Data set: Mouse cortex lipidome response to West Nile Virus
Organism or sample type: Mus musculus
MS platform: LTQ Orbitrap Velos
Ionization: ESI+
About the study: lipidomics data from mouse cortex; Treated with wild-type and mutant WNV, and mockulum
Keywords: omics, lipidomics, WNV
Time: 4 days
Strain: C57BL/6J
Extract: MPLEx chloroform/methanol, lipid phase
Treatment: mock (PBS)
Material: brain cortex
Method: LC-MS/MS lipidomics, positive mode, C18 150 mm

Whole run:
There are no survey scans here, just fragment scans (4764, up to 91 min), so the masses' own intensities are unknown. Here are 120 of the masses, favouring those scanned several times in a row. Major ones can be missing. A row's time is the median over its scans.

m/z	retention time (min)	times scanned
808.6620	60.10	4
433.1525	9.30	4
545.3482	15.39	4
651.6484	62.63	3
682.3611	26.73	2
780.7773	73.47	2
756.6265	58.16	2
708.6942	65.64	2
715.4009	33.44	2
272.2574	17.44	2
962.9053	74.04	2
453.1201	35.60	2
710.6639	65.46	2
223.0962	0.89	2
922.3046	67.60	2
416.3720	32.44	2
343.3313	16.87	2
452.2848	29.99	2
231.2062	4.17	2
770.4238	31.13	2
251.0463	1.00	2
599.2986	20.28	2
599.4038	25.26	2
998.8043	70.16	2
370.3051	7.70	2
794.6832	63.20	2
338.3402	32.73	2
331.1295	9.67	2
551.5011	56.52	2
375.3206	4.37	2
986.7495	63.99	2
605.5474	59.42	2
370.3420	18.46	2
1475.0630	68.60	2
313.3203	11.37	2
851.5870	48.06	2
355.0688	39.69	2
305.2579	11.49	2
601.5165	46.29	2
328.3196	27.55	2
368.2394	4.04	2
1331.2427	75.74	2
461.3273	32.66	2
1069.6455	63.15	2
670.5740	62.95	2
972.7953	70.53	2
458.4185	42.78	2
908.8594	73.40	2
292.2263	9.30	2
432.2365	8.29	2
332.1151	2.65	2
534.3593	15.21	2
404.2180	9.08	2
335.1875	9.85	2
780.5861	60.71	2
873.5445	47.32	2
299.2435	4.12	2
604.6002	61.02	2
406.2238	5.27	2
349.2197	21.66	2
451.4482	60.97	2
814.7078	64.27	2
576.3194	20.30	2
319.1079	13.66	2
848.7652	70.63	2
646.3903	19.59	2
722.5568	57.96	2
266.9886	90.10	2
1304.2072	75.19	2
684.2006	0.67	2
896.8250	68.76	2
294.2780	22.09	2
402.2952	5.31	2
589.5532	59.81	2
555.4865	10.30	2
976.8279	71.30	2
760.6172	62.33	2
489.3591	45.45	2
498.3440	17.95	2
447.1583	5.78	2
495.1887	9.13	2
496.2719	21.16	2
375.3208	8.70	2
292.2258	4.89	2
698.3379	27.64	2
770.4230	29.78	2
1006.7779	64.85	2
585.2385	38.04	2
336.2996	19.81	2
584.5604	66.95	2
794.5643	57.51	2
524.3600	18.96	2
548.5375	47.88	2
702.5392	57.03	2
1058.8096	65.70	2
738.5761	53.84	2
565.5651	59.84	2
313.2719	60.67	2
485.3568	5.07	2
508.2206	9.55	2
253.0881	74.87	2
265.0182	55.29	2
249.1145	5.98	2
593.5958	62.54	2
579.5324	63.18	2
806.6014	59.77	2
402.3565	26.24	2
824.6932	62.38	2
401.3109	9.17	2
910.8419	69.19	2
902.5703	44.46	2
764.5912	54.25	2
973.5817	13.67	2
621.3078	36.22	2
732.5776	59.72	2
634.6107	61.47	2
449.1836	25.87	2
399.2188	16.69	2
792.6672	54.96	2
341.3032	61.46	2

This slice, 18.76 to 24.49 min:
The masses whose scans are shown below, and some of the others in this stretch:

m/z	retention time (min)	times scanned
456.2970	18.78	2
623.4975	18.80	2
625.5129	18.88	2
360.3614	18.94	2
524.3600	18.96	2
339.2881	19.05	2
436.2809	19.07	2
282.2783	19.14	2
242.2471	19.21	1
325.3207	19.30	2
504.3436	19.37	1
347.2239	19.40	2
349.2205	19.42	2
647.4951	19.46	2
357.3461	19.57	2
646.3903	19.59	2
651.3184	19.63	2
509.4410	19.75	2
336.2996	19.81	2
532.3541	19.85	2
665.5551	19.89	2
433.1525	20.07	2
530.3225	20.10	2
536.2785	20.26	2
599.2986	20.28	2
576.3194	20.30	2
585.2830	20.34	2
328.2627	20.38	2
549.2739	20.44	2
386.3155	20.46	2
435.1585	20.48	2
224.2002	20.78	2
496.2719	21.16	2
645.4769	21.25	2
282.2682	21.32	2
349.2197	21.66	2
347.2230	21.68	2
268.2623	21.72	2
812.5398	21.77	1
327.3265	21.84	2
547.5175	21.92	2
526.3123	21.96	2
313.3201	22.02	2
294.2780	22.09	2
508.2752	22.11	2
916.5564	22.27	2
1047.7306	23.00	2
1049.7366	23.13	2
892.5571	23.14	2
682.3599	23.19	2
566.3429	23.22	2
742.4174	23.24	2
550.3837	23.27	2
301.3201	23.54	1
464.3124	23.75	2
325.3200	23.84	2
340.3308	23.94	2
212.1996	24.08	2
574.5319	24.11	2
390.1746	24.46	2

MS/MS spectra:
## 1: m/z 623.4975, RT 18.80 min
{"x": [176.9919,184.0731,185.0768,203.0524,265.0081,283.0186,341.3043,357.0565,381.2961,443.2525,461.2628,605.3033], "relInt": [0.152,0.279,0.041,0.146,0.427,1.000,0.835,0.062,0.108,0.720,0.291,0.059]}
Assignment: Ion formula probably C36H67N2O6+. This ion alone may not settle the call. Some main peaks are unassigned, so the spectrum may be mixed.

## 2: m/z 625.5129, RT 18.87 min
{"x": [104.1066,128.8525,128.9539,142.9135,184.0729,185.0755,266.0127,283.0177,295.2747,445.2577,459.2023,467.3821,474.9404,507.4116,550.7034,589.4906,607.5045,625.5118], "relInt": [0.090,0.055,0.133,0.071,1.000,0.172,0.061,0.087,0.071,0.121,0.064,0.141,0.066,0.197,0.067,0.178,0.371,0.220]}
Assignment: Neutral losses: H2O to 607.5045. Small ions: 104.1066 C5H14NO+. No formula scored well. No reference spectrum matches.

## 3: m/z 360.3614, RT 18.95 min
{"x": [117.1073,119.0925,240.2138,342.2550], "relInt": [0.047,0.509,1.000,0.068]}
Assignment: Ion formula probably C25H46N+.

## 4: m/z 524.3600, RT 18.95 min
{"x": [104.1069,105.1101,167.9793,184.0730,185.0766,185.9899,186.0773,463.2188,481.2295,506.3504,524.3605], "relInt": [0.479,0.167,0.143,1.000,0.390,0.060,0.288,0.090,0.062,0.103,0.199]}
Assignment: Ion formula probably C26H53NO7P+. Likely class: Glycerophospholipids. What was isolated is the M+2 isotope of that ion.

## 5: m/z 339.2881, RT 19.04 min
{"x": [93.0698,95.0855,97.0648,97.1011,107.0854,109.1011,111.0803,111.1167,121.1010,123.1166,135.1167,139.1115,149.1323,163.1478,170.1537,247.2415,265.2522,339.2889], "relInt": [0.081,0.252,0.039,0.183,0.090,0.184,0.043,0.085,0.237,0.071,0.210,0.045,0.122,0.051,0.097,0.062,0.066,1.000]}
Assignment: C21H39O3+; most likely C21H40O4 as [M+H-H2O]+. No structure assigned.
Assigned peaks: 93.0698 = C7H9+; 95.0855 = C7H11+; 97.0648 = C6H9O+; 97.1011 = C7H13+; 107.0854 = C8H11+; 109.1011 = C8H13+; 111.0803 = C7H11O+; 111.1167 = C8H15+; 121.1010 = C9H13+; 123.1166 = C9H15+; 135.1167 = C10H15+; 139.1115 = C9H15O+; 149.1323 = C11H17+ (C10H22O3 lost); 163.1478 = C12H19+ (C9H20O3 lost); 247.2415 = C18H31+ (C3H8O3 lost); 265.2522 = C18H33O+ (C3H6O2 lost); 339.2889 = C21H39O3+ (precursor)

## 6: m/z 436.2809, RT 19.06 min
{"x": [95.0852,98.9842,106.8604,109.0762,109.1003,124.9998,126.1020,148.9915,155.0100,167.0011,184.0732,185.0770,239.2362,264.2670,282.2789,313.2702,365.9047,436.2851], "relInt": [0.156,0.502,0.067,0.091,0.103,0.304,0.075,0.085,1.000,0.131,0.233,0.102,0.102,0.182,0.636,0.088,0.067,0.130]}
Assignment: Tentatively the lipid LPE O-16:2 (C21H42NO6P, [M+H]+).
Assigned peaks: 95.0852 = C7H11+; 98.9842 = H4O4P+; 109.1003 = C8H13+; 124.9998 = C2H6O4P+; 155.0100 = C3H8O5P+; 184.0732 = C5H15NO4P+; 239.2362 = C16H31O+ (C5H12NO5P lost); 264.2670 = C18H34N+ (C3H9O6P lost); 282.2789 = C18H36NO+ (C3H7O5P lost); 436.2851 = C21H43NO6P+ (precursor)

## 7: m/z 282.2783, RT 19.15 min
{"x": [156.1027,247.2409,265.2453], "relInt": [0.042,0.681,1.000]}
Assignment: Ion formula C18H36NO+; adduct and structure open. This scan alone may not settle the call.

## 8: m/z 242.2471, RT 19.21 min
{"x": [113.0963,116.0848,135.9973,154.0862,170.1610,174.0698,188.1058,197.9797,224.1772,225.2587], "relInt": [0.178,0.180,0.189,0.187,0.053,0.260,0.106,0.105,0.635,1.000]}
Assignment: Small ions: 113.0963 C7H13O+. No formula scored well. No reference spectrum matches.

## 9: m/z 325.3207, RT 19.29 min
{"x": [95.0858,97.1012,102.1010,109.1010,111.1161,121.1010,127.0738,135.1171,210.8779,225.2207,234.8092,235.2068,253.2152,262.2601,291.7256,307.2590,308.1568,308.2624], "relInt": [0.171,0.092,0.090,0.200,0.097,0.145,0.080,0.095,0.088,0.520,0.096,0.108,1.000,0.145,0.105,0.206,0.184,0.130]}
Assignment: Ion formula probably C20H41N2O+. This scan alone may not settle the call.

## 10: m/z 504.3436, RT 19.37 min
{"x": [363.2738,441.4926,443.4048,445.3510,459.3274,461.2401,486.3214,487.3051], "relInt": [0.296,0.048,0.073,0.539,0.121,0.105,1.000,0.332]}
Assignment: Ion formula C26H51NO6P+; adduct and structure open. This scan alone may not settle the call.

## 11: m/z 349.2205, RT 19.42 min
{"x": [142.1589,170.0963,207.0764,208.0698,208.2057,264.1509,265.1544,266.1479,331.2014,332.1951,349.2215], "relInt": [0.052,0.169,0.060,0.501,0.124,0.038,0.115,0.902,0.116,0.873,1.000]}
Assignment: Neutral losses: NH3 to 332.1951. Small ions: 142.1589 C9H20N+. Ranked ion formulas (unconfirmed): C16H30N4NaO3+ 0.08. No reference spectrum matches.

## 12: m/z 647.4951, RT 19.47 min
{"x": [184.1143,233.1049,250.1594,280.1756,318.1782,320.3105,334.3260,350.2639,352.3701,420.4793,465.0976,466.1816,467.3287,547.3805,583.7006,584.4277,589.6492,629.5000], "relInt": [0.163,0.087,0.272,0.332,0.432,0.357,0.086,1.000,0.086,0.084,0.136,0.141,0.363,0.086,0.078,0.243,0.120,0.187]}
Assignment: C36H68N2NaO6+; most likely C36H68N2O6 as [M+Na]+. No structure assigned. This scan alone may not settle the call.
Assigned peaks: 250.1594 = C18H20N+; 280.1756 = C12H26NO6+

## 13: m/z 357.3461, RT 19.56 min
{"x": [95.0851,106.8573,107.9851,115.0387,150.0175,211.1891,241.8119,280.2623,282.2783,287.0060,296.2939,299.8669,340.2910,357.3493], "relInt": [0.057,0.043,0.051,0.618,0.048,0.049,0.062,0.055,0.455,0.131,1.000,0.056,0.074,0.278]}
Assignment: Ion formula probably C21H45N2O2+. This scan alone may not settle the call.
Structure candidates for C21H44N2O2 [M+H]+, most likely first: 3-(hexadecanoylamino)-N,N-dimethylpropan-1-amine oxide, CCCCCCCCCCCCCCCC(=O)NCCC[N+](C)(C)[O-], p=0.27; none of these, p=0.73
Assigned peaks: 95.0851 = C7H11+; 280.2623 = C18H34NO+; 282.2783 = C18H36NO+ (C3H9NO lost); 296.2939 = C19H38NO+ (C2H7NO lost); 357.3493 = C21H45N2O2+ (precursor)

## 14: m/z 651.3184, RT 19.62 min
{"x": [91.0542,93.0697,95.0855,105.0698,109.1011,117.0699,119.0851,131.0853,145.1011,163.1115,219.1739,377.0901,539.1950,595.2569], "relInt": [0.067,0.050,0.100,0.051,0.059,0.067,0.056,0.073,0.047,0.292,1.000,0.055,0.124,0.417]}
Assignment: Neutral losses: C4H8 to 595.2569. Ranked ion formulas (unconfirmed): C30H51O15+ 0.74. If right, neutral C30H50O15, [M+H]+. Assuming C30H51O15+: assigned product ions: 595.2569 C26H43O15+, 539.1950 C22H35O15+, 377.0901 C11H21O14+, 219.1739 C15H23O+, 163.1115 C11H15O+, 145.1011 C11H13+, 131.0853 C10H11+, 119.0851 C9H11+, 117.0699 C9H9+, 109.1011 C8H13+, 105.0698 C8H9+, 95.0855 C7H11+, 93.0697 C7H9+, 91.0542 C7H7+. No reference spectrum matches.

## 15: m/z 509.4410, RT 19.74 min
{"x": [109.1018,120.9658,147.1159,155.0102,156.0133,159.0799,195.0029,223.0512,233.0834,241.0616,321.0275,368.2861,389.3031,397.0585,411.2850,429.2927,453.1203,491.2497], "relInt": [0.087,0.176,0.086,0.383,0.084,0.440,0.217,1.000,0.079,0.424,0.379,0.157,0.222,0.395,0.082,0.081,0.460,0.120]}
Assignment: Small ions: 147.1159 C11H15+. No formula scored well. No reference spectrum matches.

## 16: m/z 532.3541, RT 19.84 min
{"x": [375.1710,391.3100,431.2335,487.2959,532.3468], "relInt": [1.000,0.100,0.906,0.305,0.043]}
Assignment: Neutral losses: C2H7N to 487.2959. Ranked ion formulas (unconfirmed): C31H51NO4P+ 0.09. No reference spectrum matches.

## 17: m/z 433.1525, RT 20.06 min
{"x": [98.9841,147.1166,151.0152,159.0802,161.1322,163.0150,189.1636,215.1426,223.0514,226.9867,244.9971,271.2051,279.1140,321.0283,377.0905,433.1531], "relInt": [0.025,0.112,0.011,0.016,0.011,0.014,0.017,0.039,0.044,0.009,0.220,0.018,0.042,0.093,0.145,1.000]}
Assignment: Neutral losses: C4H8 to 377.0905. Small ions: 161.1322 C12H17+, 147.1166 C11H15+. Ranked ion formulas (unconfirmed): C19H31O7P2+ 0.28. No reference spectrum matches.

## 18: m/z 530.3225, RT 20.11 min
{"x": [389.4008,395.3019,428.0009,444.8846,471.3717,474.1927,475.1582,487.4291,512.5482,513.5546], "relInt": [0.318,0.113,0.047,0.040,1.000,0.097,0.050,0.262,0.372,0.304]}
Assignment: Ion formula C27H49NO7P+; adduct and structure open. This scan alone may not settle the call.

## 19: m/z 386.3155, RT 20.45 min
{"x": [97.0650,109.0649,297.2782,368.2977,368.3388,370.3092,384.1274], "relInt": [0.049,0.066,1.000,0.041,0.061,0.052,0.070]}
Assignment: Small ions: 109.0649 C7H9O+. Ranked ion formulas (unconfirmed): C24H40N3O+ 0.17. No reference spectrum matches.

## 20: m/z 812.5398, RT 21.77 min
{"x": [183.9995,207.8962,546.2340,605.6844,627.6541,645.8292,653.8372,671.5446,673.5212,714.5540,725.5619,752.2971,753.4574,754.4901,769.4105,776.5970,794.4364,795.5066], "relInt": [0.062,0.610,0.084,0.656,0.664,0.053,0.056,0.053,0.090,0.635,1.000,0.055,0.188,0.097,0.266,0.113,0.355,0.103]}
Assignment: Ion formula probably C42H80NNaO10P+. This ion alone may not settle the call. Some main peaks are unassigned, so the spectrum may be mixed.

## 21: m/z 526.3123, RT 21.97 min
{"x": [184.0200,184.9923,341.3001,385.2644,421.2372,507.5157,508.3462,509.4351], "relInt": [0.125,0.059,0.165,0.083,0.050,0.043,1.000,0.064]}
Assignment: Ion formula C24H49NO9P+; adduct and structure open. This scan alone may not settle the call. Some main peaks are unassigned, so the spectrum may be mixed.

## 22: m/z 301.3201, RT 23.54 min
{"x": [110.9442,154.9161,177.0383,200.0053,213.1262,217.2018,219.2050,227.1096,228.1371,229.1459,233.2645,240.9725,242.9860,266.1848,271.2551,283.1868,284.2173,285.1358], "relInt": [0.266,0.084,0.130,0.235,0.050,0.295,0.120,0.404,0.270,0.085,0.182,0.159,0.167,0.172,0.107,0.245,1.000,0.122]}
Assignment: Ion formula probably C18H41N2O+. This ion alone may not settle the call. Some main peaks are unassigned, so the spectrum may be mixed.

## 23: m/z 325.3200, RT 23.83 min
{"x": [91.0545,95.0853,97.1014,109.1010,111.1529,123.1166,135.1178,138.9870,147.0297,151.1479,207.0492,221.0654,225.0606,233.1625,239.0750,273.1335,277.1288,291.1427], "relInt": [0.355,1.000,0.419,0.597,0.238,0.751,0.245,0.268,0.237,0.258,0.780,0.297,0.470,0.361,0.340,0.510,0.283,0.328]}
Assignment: Small ions: 151.1479 C11H19+, 123.1166 C9H15+, 109.1010 C8H13+, 97.1014 C7H13+, 95.0853 C7H11+, 91.0545 C7H7+. Commonly read as 91.0545 (benzyl or tropylium), though other structures fit. No formula scored well. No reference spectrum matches.

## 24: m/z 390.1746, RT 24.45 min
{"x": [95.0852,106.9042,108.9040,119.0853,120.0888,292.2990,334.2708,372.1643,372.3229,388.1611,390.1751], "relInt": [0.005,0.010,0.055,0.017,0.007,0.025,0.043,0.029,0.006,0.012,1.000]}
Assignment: Neutral losses: H2O to 372.1643. Small ions: 119.0853 C9H11+, 95.0852 C7H11+. No formula scored well. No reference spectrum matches.

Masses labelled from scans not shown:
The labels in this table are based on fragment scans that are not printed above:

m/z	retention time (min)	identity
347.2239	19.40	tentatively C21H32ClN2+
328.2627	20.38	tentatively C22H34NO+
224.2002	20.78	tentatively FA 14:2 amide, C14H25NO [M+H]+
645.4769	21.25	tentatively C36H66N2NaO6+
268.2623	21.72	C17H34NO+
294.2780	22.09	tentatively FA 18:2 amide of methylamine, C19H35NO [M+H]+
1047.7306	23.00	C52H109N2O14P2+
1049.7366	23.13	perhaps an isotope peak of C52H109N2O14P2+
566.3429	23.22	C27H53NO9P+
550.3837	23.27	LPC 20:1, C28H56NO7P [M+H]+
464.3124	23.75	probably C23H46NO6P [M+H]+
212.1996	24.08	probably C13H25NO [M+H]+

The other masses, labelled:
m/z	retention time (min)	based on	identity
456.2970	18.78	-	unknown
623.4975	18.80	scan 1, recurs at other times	tentatively C36H67N2O6+ (the spectrum may be mixed) (perhaps background, or a peak's tail)
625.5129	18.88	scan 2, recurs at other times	unknown (perhaps background, or a peak's tail)
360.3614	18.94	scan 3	tentatively C25H46N+
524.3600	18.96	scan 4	perhaps an isotope peak of C26H53NO7P+
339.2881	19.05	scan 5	probably C21H40O4 [M+H-H2O]+
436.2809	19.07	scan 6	tentatively LPE O-16:2, C21H42NO6P [M+H]+
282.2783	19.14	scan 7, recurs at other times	probably C18H36NO+ (perhaps background, or a peak's tail)
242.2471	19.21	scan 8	unknown
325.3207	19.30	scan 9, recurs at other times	tentatively C20H41N2O+ (perhaps background, or a peak's tail)
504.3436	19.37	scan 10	probably C26H51NO6P+
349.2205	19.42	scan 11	unknown
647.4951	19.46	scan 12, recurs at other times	probably C36H68N2O6 [M+Na]+ (perhaps background, or a peak's tail)
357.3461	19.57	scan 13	tentatively C21H45N2O2+
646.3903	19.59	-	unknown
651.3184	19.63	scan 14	unknown
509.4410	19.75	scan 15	unknown
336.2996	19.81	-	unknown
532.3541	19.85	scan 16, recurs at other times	unknown (perhaps background, or a peak's tail)
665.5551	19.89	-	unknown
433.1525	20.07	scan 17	unknown
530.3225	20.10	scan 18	probably C27H49NO7P+
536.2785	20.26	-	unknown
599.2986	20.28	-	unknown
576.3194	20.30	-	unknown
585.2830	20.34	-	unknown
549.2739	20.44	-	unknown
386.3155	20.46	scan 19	unknown
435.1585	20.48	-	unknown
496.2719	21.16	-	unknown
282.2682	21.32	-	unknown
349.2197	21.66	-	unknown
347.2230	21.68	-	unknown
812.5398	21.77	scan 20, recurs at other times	tentatively C42H80NNaO10P+ (the spectrum may be mixed) (perhaps background, or a peak's tail)
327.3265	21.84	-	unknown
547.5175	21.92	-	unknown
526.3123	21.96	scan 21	probably C24H49NO9P+ (the spectrum may be mixed)
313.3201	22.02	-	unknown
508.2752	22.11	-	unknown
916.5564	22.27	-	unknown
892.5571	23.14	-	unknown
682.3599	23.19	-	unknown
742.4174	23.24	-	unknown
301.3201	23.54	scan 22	tentatively C18H41N2O+ (the spectrum may be mixed)
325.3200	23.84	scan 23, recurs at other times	unknown (perhaps background, or a peak's tail)
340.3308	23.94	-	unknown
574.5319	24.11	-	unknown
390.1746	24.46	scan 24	unknown